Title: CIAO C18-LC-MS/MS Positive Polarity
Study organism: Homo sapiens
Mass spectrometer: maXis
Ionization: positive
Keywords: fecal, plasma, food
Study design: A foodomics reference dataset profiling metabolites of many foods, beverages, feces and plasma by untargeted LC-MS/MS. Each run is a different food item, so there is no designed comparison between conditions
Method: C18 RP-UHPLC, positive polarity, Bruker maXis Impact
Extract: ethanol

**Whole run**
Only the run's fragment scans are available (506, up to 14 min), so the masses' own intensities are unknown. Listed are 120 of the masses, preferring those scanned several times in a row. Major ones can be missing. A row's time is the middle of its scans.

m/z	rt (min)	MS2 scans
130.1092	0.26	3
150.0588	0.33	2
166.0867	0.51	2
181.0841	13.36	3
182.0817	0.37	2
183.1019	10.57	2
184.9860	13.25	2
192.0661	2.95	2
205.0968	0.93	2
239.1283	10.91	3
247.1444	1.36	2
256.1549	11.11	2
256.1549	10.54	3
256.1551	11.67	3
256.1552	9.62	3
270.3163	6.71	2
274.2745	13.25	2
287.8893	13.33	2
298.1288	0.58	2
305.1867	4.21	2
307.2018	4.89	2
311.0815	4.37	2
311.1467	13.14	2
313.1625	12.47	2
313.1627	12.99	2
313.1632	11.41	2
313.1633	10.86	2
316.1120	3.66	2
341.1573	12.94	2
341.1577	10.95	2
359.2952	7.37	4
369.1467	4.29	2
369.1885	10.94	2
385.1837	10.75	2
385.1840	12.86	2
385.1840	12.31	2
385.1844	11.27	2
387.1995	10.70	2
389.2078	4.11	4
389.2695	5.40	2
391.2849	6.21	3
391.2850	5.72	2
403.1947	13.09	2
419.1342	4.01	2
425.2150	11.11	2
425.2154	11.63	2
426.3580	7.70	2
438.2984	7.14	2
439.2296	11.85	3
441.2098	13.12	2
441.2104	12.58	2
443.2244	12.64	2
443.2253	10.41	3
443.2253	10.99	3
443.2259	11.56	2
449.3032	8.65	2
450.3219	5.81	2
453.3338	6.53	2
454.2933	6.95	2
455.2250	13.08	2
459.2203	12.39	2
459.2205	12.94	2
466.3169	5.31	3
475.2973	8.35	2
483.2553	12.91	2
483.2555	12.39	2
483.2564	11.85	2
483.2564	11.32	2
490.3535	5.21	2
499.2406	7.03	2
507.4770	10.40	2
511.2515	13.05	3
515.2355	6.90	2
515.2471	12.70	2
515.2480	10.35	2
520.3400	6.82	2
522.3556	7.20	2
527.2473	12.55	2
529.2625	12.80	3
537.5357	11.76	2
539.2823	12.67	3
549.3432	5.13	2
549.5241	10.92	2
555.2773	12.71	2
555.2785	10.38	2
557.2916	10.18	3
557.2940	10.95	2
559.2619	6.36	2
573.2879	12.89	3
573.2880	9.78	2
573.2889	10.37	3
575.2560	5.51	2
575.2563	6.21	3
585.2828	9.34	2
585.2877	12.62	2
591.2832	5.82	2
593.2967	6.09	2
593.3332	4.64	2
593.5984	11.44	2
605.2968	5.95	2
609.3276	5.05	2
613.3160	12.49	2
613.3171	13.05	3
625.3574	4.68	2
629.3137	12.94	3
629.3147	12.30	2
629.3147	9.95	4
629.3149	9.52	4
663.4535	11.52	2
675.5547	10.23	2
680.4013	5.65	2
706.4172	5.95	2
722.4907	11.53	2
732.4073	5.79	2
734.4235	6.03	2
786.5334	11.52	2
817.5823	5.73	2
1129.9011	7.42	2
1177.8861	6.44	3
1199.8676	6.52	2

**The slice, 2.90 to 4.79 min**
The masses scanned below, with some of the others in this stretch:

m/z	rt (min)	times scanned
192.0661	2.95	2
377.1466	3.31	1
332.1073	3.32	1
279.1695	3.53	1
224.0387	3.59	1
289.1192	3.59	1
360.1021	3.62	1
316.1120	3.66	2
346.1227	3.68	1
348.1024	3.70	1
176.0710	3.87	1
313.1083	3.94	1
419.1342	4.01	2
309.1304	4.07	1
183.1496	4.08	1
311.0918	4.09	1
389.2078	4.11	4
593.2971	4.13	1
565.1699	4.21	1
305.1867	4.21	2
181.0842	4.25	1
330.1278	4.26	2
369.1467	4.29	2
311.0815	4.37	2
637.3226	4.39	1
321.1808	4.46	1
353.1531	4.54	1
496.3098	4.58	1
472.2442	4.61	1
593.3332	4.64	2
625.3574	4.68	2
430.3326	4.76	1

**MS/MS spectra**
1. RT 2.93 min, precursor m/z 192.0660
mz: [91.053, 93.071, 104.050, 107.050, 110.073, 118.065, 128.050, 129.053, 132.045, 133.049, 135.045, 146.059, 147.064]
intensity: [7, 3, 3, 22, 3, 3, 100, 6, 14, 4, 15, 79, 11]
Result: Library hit: (2-oxo-2,3-dihydro-1H-indol-3-yl)acetic acid; C10H9NO3; [M+H]+; O=C(O)CC1C(O)=Nc2ccccc21.
Peak assignments: 132.045: C8H6NO+ from *C1C(O)=Nc2ccccc21 | 128.050: C9H6N+ | 118.065: C8H8N+ | 104.050: C7H6N+

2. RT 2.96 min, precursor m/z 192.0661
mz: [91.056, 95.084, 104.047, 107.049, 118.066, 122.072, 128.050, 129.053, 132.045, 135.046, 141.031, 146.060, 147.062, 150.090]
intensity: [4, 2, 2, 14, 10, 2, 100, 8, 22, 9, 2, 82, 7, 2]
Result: C10H9NO3, seen as [M+H]+. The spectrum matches (2-oxo-2,3-dihydro-1H-indol-3-yl)acetic acid, O=C(O)CC1C(O)=Nc2ccccc21 (MSI level 2). Belongs to Organoheterocyclic compounds / Indoles and derivatives.
Peak assignments: 146.060: C9H8NO+ | 132.045: C8H6NO+ from *C1C(O)=Nc2ccccc21 | 128.050: C9H6N+ | 118.066: C8H8N+

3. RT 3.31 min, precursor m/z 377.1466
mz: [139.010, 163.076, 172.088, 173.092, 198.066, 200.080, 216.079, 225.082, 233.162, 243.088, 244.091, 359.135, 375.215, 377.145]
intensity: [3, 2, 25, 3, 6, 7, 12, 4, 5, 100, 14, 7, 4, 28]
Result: C17H20N4O6, [M+H]+: Riboflavin or an isomer (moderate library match). C(O)(C(O)CO)C(O)Cn1c2nc(=O)nc(O)c-2nc2cc(C)c(C)cc21. Class: Pteridines and derivatives.
Peak assignments: 377.145: precursor | 359.135: C17H19N4O5+ | 198.066: C11H8N3O+ | 172.088: C10H10N3+

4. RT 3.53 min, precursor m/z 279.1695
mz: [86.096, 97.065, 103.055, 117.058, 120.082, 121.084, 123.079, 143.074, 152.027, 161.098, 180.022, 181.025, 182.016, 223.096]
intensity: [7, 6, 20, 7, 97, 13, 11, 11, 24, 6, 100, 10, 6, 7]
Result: Tentative composition C15H23N2O3+. Estimated probability 0.69.
Peak assignments: 161.098: C11H13O+ | 143.074: C10H9N+• | 120.082: C8H10N+ | 103.055: C8H7+ | 97.065: C6H9O+ | 86.096: C5H12N+

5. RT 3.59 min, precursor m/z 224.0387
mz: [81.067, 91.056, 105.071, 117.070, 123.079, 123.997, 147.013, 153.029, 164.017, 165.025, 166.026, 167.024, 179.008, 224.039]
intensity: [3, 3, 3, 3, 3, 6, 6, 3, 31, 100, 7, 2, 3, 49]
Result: Tentative composition C10H10NO3S+. The call may need more than this one scan. Estimated probability 0.68.
Peak assignments: 224.039: precursor | 165.025: C8H7NOS+• | 164.017: C8H6NOS+

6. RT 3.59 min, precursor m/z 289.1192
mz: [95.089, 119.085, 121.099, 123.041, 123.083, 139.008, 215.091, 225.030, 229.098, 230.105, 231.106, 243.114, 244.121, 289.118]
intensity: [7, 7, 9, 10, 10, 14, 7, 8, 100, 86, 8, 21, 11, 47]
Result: Ion C15H17N2O4+, likely [M+H]+ of C15H16N2O4; structure open. A better scan would help confirm this. Estimated probability 0.74.
Peak assignments: 289.118: precursor | 244.121: C14H16N2O2+• | 243.114: C14H15N2O2+ | 230.105: C13H14N2O2+• | 229.098: C13H13N2O2+

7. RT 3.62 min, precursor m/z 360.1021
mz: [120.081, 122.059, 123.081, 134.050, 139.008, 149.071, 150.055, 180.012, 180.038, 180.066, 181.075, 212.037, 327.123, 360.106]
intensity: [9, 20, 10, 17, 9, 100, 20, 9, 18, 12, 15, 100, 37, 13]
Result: Formula C17H17N3O4S, ion [M+H]+. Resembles Omeprazole sulfide 5-carboxylic acid (OC(=O)c1cnc(CSc2nc3cc(OC)ccc3[nH]2)c(C)c1OC) but not peak for peak; possibly an isomer.
Peak assignments: 360.106: precursor | 327.123: C17H17N3O4+• | 180.066: C9H10NO3+ | 150.055: C8H8NO2+ | 149.071: C8H9N2O+

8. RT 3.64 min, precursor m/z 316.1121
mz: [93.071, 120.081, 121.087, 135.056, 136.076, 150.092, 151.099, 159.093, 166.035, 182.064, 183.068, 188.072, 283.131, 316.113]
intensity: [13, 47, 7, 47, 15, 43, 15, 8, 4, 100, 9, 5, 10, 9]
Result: [M+H]+ of C16H17N3O2S, probably 5-O-Desmethyl Omeprazole Sulfide, COc1c(C)cnc(CSc2nc3ccc(O)cc3[nH]2)c1C. Estimated probability 0.75.
Chance of each structure for C16H17N3O2S [M+H]+: 5-O-Desmethyl Omeprazole Sulfide, COc1c(C)cnc(CSc2nc3ccc(O)cc3[nH]2)c1C (75%) | none of these (25%)
Peak assignments: 316.113: precursor | 283.131: C16H17N3O2+• | 188.072: C11H10NO2+ | 182.064: C9H12NOS+ from *SCc1ncc(C)c(OC)c1C | 151.099: C9H13NO+• | 150.092: C9H12NO+ from *Cc1ncc(C)c(OC)c1C | 136.076: C8H10NO+ from *c1ncc(C)c(OC)c1C | 135.056: C7H7N2O+ from *c1nc2ccc(O)cc2[nH]1 | 120.081: C8H10N+ | 93.071: C7H9+

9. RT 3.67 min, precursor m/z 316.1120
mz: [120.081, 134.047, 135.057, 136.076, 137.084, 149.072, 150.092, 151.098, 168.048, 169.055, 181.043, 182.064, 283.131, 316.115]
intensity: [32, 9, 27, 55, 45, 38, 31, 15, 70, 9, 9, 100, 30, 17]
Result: Ion C16H18N3O2S+, likely [M+H]+ of C16H17N3O2S; structure open. Estimated probability 0.98. Class: Benzimidazoles.
Chance of each structure for C16H17N3O2S [M+H]+: 5-O-Desmethyl Omeprazole Sulfide, COc1c(C)cnc(CSc2nc3ccc(O)cc3[nH]2)c1C (48%) | Omeprazole 4-desmethylthioether, COc1ccc2nc(SCc3[nH]cc(C)c(=O)c3C)[nH]c2c1 (8%) | none of these (44%)
Peak assignments: 316.115: precursor | 283.131: C16H17N3O2+• | 182.064: C9H12NOS+ | 181.043: C8H9N2OS+ | 168.048: C8H10NOS+ | 150.092: C9H12NO+ | 149.072: C8H9N2O+ | 137.084: C8H11NO+• | 136.076: C8H10NO+ | 120.081: C8H10N+

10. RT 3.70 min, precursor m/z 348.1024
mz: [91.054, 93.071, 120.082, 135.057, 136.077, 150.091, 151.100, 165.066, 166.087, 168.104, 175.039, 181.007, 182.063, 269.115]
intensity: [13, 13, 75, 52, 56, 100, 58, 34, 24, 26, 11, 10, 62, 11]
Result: [M+H]+ of C16H17N3O4S, probably COc1c(C)cnc(CS(=O)(=O)c2nc3ccc(O)cc3[nH]2)c1C. Estimated probability 0.75. Class: Benzimidazoles.
Chance of each structure for C16H17N3O4S [M+H]+: COc1c(C)cnc(CS(=O)(=O)c2nc3ccc(O)cc3[nH]2)c1C (75%) | none of these (25%)
Peak assignments: 182.063: C9H12NOS+ | 181.007: C7H5N2O2S+ | 175.039: C10H7O3+ | 166.087: C9H12NO2+ | 165.066: C8H9N2O2+ | 151.100: C9H13NO+• | 150.091: C9H12NO+ from *Cc1ncc(C)c(OC)c1C | 136.077: C8H10NO+ from *c1ncc(C)c(OC)c1C | 120.082: C8H10N+ | 93.071: C7H9+ | 91.054: C7H7+

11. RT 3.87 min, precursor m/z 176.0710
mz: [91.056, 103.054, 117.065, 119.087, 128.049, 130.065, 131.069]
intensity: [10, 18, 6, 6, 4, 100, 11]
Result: Tentative composition C10H10NO2+. The call may need more than this one scan. Estimated probability 0.63.
Chance of each structure for C10H9NO2 [M+H]+: Indole-3-acetic acid, O=C(O)Cc1c[nH]c2ccccc12 (38%) | none of these (62%)
Peak assignments: 130.065: C9H8N+

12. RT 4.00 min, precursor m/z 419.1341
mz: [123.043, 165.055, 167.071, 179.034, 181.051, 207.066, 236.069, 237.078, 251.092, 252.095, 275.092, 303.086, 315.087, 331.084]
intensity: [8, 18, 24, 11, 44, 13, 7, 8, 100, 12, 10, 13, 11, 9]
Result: Ion C21H23O9+, likely [M+H]+ of C21H22O9; structure open. Estimated probability 0.86.
Peak assignments: 331.084: C17H15O7+ | 315.087: C17H15O6+ | 303.086: C16H15O6+ | 275.092: C15H15O5+ | 251.092: C13H15O5+ | 237.078: C12H13O5+ | 207.066: C11H11O4+ | 181.051: C9H9O4+ | 179.034: C9H7O4+ | 167.071: C9H11O3+ | 165.055: C9H9O3+

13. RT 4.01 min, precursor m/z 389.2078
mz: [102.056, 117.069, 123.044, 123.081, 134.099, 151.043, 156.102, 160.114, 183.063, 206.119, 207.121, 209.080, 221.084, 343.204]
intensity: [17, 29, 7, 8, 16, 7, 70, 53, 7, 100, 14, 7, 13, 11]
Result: Neutral losses: CH2O2 to 343.204.

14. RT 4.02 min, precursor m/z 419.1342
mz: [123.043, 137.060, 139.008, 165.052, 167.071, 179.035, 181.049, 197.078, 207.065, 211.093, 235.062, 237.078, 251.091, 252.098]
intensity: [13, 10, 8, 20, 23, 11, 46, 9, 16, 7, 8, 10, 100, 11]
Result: Ion C21H23O9+, likely [M+H]+ of C21H22O9; structure open. Estimated probability 0.84.
Peak assignments: 251.091: C13H15O5+ | 237.078: C12H13O5+ | 235.062: C12H11O5+ | 207.065: C11H11O4+ | 181.049: C9H9O4+ | 179.035: C9H7O4+ | 167.071: C9H11O3+

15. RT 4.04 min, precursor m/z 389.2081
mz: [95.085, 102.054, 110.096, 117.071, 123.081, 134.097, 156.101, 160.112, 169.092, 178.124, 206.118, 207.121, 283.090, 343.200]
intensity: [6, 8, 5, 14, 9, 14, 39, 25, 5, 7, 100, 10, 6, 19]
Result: By mass alone: 160.112 C11H14N+, 134.097 C9H12N+, 95.085 C7H11+.

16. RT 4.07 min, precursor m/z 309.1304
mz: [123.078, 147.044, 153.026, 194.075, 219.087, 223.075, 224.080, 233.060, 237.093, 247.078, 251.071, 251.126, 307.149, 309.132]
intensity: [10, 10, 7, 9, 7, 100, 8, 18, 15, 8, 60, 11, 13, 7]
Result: Tentative composition C11H21N2O8+. The call may need more than this one scan. Much of the strong signal is not assigned to this ion.

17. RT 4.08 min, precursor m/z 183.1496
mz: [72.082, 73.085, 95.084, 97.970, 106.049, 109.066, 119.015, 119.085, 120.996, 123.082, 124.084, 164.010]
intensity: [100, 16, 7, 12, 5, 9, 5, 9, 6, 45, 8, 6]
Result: Tentative composition C10H19N2O+. The call may need more than this one scan.

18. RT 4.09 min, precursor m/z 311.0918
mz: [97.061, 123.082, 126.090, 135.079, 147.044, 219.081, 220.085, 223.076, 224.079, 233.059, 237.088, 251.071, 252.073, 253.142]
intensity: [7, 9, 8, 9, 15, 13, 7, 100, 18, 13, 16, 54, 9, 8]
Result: Tentative composition C18H15O5+. The call may need more than this one scan. Estimated probability 0.57.
Peak assignments: 251.071: C16H11O3+ | 223.076: C15H11O2+ | 219.081: C16H11O+ | 147.044: C9H7O2+

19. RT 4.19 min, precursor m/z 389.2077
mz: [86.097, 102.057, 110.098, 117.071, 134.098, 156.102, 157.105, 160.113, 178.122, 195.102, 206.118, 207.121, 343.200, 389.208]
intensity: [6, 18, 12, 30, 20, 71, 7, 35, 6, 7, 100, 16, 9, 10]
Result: Likely CC(NC(CCc1ccccc1)C(=O)O)C(=O)N1C(C(=O)O)CC2CCCC21 or a close isomer (C21H28N2O5, [M+H]+). Estimated probability 0.71. Class: Carboxylic acids and derivatives.
Peak assignments: 389.208: precursor | 206.118: C12H16NO2+ | 160.113: C11H14N+ | 156.102: C8H14NO2+ | 117.071: C9H9+ | 86.097: C5H12N+

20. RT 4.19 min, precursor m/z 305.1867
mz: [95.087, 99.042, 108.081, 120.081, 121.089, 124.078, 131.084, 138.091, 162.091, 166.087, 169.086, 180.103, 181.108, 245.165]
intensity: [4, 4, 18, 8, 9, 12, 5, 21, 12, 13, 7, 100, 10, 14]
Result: Ion formula C17H25N2O3+; adduct and structure open. Estimated probability 0.98.
Peak assignments: 245.165: C15H21N2O+ | 180.103: C10H14NO2+ | 169.086: C9H13O3+ | 166.087: C9H12NO2+ | 162.091: C10H12NO+ | 138.091: C8H12NO+ | 120.081: C8H10N+ | 108.081: C7H10N+ | 95.087: C7H11+

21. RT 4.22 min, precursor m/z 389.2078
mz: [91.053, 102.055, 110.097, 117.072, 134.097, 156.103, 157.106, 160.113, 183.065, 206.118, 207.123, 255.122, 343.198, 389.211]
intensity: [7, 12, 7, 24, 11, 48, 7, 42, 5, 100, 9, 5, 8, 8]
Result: Likely CC(NC(CCc1ccccc1)C(=O)O)C(=O)N1C(C(=O)O)CC2CCCC21 or a close isomer (C21H28N2O5, [M+H]+). Estimated probability 0.71. Class: Carboxylic acids and derivatives.
Peak assignments: 389.211: precursor | 206.118: C12H16NO2+ | 160.113: C11H14N+ | 156.103: C8H14NO2+ | 134.097: C9H12N+ | 110.097: C7H12N+ | 102.055: C4H8NO2+

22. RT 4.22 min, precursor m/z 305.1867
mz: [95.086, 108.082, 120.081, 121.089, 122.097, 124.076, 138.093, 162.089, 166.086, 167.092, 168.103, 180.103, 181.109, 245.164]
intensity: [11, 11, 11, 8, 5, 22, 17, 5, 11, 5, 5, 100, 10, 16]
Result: Ion formula C17H25N2O3+; adduct and structure open. Estimated probability 0.98.
Peak assignments: 180.103: C10H14NO2+ | 168.103: C9H14NO2+ | 166.086: C9H12NO2+ | 138.093: C8H12NO+ | 124.076: C7H10NO+ | 122.097: C8H12N+ | 120.081: C8H10N+ | 108.082: C7H10N+ | 95.086: C7H11+

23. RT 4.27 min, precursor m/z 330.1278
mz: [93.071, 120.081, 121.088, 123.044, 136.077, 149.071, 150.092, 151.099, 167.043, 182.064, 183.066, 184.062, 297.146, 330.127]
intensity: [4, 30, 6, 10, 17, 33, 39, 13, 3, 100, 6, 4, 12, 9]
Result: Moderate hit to Ufiprazole, COc1ccc2nc(SCc3ncc(C)c(OC)c3C)[nH]c2c1; C17H19N3O2S as [M+H]+. The formula is firmer than the structure.
Peak assignments: 330.127: precursor | 182.064: C9H12NOS+ | 151.099: C9H13NO+• | 150.092: C9H12NO+ | 149.071: C8H9N2O+ | 136.077: C8H10NO+ | 120.081: C8H10N+ | 93.071: C7H9+

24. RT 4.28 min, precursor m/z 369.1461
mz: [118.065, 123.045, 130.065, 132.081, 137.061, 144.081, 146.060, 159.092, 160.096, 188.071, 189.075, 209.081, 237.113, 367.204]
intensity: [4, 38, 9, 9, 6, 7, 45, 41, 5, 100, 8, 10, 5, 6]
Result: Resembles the [M+H]+ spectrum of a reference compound (O=C(CCc1ccccc1)NC(Cc1c[nH]c2ccccc12)C(=O)O, m/z 337.1547); the precursor differs by +O2. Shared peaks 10, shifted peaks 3. Ion C20H21N2O5+, neutral C20H20N2O5. The scaffold is a hypothesis.
Peak assignments: 188.071: C11H10NO2+ | 159.092: C10H11N2+ | 146.060: C9H8NO+ | 144.081: C10H10N+ | 132.081: C9H10N+ | 130.065: C9H8N+ | 118.065: C8H8N+

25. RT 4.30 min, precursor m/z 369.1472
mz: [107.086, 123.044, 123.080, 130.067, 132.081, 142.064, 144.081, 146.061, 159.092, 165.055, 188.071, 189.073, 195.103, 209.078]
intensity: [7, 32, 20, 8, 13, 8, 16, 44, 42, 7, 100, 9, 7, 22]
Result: Ion C20H21N2O5+, likely [M+H]+ of C20H20N2O5; structure open. Estimated probability 0.94. Class: Carboxylic acids and derivatives.
Chance of each structure for C20H20N2O5 [M+H]+: O=C(CCc1ccc(O)c(O)c1)NC(Cc1c[nH]c2ccccc12)C(=O)O (in silico) (20%) | none of these (80%)
Peak assignments: 188.071: C11H10NO2+ | 165.055: C9H9O3+ | 159.092: C10H11N2+ | 146.061: C9H8NO+ | 144.081: C10H10N+ | 132.081: C9H10N+ | 107.086: C8H11+

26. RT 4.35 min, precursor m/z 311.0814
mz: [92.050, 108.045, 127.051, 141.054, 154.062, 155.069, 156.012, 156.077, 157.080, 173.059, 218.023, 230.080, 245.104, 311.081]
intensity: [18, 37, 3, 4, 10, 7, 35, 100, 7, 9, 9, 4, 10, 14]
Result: [M+H]+ of C12H14N4O4S, probably Sulfadimethoxine, COc1cc(NS(=O)(=O)c2ccc(N)cc2)nc(OC)n1. Estimated probability 0.79.
Chance of each structure for C12H14N4O4S [M+H]+: Sulfadimethoxine, COc1cc(NS(=O)(=O)c2ccc(N)cc2)nc(OC)n1 (79%) | sulphamoprine, COc1cc(OC)nc(NS(=O)(=O)c2ccc(N)cc2)n1 (9%) | Sulfadoxine, COc1ncnc(NS(=O)(=O)c2ccc(N)cc2)c1OC (5%) | none of these (7%)
Peak assignments: 311.081: precursor | 245.104: C12H13N4O2+ | 218.023: C6H8N3O4S+ from *S(=O)(=O)Nc1cc(OC)nc(OC)n1 | 156.077: C6H10N3O2+ from *Nc1cc(OC)nc(OC)n1 | 156.012: C6H6NO2S+ from *S(=O)(=O)c1ccc(N)cc1 | 154.062: C6H8N3O2+ from *Nc1cc(OC)nc(OC)n1 | 108.045: C6H6NO+ | 92.050: C6H6N+ from *c1ccc(N)cc1

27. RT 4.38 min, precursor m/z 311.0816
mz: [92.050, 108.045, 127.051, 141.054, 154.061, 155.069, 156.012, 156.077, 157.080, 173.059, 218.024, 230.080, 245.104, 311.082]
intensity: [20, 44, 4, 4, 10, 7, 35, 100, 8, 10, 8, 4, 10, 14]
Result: [M+H]+ of C12H14N4O4S, probably Sulfadimethoxine, COc1cc(NS(=O)(=O)c2ccc(N)cc2)nc(OC)n1. Estimated probability 0.79. Class: Benzene and substituted derivatives.
Chance of each structure for C12H14N4O4S [M+H]+: Sulfadimethoxine, COc1cc(NS(=O)(=O)c2ccc(N)cc2)nc(OC)n1 (79%) | sulphamoprine, COc1cc(OC)nc(NS(=O)(=O)c2ccc(N)cc2)n1 (9%) | Sulfadoxine, COc1ncnc(NS(=O)(=O)c2ccc(N)cc2)c1OC (5%) | none of these (7%)
Peak assignments: 311.082: precursor | 245.104: C12H13N4O2+ | 218.024: C6H8N3O4S+ from *S(=O)(=O)Nc1cc(OC)nc(OC)n1 | 173.059: C9H7N3O+• | 156.077: C6H10N3O2+ from *Nc1cc(OC)nc(OC)n1 | 156.012: C6H6NO2S+ from *S(=O)(=O)c1ccc(N)cc1 | 154.061: C6H8N3O2+ from *Nc1cc(OC)nc(OC)n1 | 127.051: C5H7N2O2+ | 108.045: C6H6NO+ | 92.050: C6H6N+ from *c1ccc(N)cc1

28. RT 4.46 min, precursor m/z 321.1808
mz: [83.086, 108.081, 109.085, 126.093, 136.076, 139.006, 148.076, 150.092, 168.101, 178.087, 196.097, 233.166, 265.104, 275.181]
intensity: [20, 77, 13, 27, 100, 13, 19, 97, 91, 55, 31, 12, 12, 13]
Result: Ion C17H25N2O4+, likely [M+H]+ of C17H24N2O4; structure open. Estimated probability 0.87.
Peak assignments: 233.166: C14H21N2O+ | 196.097: C10H14NO3+ | 178.087: C10H12NO2+ | 150.092: C9H12NO+ | 148.076: C9H10NO+ | 136.076: C8H10NO+ | 108.081: C7H10N+ | 83.086: C6H11+

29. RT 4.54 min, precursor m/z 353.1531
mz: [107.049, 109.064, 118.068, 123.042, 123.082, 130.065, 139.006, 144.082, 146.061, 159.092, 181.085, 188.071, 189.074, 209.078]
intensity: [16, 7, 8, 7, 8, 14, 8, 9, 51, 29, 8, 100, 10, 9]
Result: By mass alone: 159.092 C10H11N2+, 144.082 C10H10N+, 130.065 C9H8N+.

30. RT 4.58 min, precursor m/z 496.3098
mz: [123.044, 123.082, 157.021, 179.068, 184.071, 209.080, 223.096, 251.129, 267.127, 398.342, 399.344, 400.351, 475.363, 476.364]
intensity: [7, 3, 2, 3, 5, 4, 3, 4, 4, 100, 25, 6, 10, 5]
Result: Tentative composition C27H46NO5S+. Estimated probability 0.52.
Peak assignments: 398.342: C27H44NO+ | 267.127: C11H23O5S+

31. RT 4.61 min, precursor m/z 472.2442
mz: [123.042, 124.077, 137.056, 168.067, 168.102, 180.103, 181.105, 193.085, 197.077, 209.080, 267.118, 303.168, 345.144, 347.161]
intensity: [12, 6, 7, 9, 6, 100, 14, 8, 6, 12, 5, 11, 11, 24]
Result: Tentative composition C25H34N3O6+. Estimated probability 0.52.
Peak assignments: 347.161: C18H23N2O5+ | 345.144: C18H21N2O5+ | 180.103: C10H14NO2+ | 168.102: C9H14NO2+ | 124.077: C7H10NO+

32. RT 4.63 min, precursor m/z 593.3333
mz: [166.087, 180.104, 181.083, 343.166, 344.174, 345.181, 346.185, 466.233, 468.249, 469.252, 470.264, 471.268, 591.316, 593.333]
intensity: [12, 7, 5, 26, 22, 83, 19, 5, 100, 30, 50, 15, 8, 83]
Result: [M+H]+ of C33H44N4O6; best candidate, uncertain: Urobilinogen, CCC1=C(C)C(Cc2[nH]c(Cc3[nH]c(CC4NC(=O)C(C)=C4CC)c(C)c3CCC(=O)O)c(CCC(=O)O)c2C)NC1=O. Estimated probability 0.58. Class: Tetrapyrroles and derivatives.
Chance of each structure for C33H44N4O6 [M+H]+: Urobilinogen, CCC1=C(C)C(Cc2[nH]c(Cc3[nH]c(CC4NC(=O)C(C)=C4CC)c(C)c3CCC(=O)O)c(CCC(=O)O)c2C)NC1=O (58%) | CCC=C(C)C(Cc1[nH]c(C=C2N=C(CC3NC(=O)C(C)=C3CC)C(C)=C2CCC(=O)O)c(CCC(=O)O)c1C)NC=O (4%) | CCC1=C(C)C(Cc2[nH]c(Cc3[nH]c(CC4NC(=O)C(CC)=C4C)c(C)c3CCC(=O)O)c(CCC(=O)O)c2C)NC1=O (4%) | none of these (34%)
Peak assignments: 593.333: precursor | 470.264: C26H36N3O5+ | 468.249: C26H34N3O5+ | 466.233: C26H32N3O5+ | 345.181: C19H25N2O4+ | 344.174: C19H24N2O4+• | 343.166: C19H23N2O4+ | 166.087: C9H12NO2+

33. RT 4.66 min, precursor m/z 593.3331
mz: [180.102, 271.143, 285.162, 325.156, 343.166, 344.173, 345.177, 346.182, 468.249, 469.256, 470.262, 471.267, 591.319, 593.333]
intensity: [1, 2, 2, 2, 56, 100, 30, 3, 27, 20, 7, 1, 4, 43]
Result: Ion C33H45N4O6+, likely [M+H]+ of C33H44N4O6; structure open. Estimated probability 0.88. Class: Tetrapyrroles and derivatives.
Chance of each structure for C33H44N4O6 [M+H]+: CCC1=C(C)C(=O)NC1CC1=NC(=Cc2[nH]c(CC3NC(=O)C(CC)C3C)c(C)c2CCC(=O)O)C(CCC(=O)O)=C1C (in silico) (12%) | CCC=C(C)C(Cc1[nH]c(C=C2N=C(CC3NC(=O)C(C)=C3CC)C(C)=C2CCC(=O)O)c(CCC(=O)O)c1C)NC=O (4%) | none of these (84%)
Peak assignments: 593.333: precursor | 468.249: C26H34N3O5+ | 344.173: C19H24N2O4+• | 343.166: C19H23N2O4+

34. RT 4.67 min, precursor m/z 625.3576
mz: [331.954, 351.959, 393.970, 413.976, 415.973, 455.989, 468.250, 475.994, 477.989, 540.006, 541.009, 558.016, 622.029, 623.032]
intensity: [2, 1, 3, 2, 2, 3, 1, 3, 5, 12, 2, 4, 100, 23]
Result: Tentative composition C34H49N4O7+. A better scan would help confirm this. Much of the strong signal is not assigned to this ion.

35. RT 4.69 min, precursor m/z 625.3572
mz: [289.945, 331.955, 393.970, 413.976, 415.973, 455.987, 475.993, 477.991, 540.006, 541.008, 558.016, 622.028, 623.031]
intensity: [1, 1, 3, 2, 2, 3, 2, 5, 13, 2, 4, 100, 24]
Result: Tentative composition C34H49N4O7+. A better scan would help confirm this. Much of the strong signal is not assigned to this ion.

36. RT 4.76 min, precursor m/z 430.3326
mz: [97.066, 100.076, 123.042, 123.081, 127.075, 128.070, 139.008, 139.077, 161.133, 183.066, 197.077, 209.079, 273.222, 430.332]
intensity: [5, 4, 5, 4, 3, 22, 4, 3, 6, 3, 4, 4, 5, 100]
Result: Tentative composition C27H44NO3+.

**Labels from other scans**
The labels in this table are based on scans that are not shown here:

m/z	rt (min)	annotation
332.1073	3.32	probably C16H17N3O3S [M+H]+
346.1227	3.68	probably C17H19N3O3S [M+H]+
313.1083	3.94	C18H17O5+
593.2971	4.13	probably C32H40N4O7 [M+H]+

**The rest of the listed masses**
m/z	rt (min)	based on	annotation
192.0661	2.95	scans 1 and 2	putatively (2-oxo-2,3-dihydro-1H-indol-3-yl)acetic acid, C10H9NO3 [M+H]+
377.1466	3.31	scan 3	tentatively Riboflavin or an isomer, C17H20N4O6 [M+H]+
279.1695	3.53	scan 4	tentatively C15H23N2O3+
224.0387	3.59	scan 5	tentatively C10H10NO3S+
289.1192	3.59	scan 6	probably C15H16N2O4 [M+H]+
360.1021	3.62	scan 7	tentatively Omeprazole sulfide 5-carboxylic acid or an isomer, C17H17N3O4S [M+H]+
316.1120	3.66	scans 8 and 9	likely 5-O-Desmethyl Omeprazole Sulfide, C16H17N3O2S [M+H]+
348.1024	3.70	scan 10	likely COc1c(C)cnc(CS(=O)(=O)c2nc3ccc(O)cc3[nH]2)c1C, C16H17N3O4S [M+H]+
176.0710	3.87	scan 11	tentatively C10H10NO2+
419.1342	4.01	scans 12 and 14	probably C21H22O9 [M+H]+
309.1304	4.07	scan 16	tentatively C11H21N2O8+ (the spectrum may be mixed)
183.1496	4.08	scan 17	tentatively C10H19N2O+
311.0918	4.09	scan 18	tentatively C18H15O5+
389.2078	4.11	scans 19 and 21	likely CC(NC(CCc1ccccc1)C(=O)O)C(=O)N1C(C(=O)O)CC2CCCC21 or an isomer, C21H28N2O5 [M+H]+, often an added standard
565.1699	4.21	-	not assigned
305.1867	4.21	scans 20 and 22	C17H25N2O3+
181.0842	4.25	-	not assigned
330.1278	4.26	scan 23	tentatively Ufiprazole or an isomer, C17H19N3O2S [M+H]+
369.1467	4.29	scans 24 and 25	probably C20H20N2O5 [M+H]+
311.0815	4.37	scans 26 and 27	likely Sulfadimethoxine, C12H14N4O4S [M+H]+, often an added standard
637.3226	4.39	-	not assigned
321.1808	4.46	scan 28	probably C17H24N2O4 [M+H]+
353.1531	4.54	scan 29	not assigned
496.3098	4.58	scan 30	tentatively C27H46NO5S+
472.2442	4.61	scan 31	tentatively C25H34N3O6+
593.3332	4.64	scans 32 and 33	tentatively Urobilinogen, C33H44N4O6 [M+H]+
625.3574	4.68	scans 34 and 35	tentatively C34H49N4O7+ (the spectrum may be mixed)
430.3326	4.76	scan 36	tentatively C27H44NO3+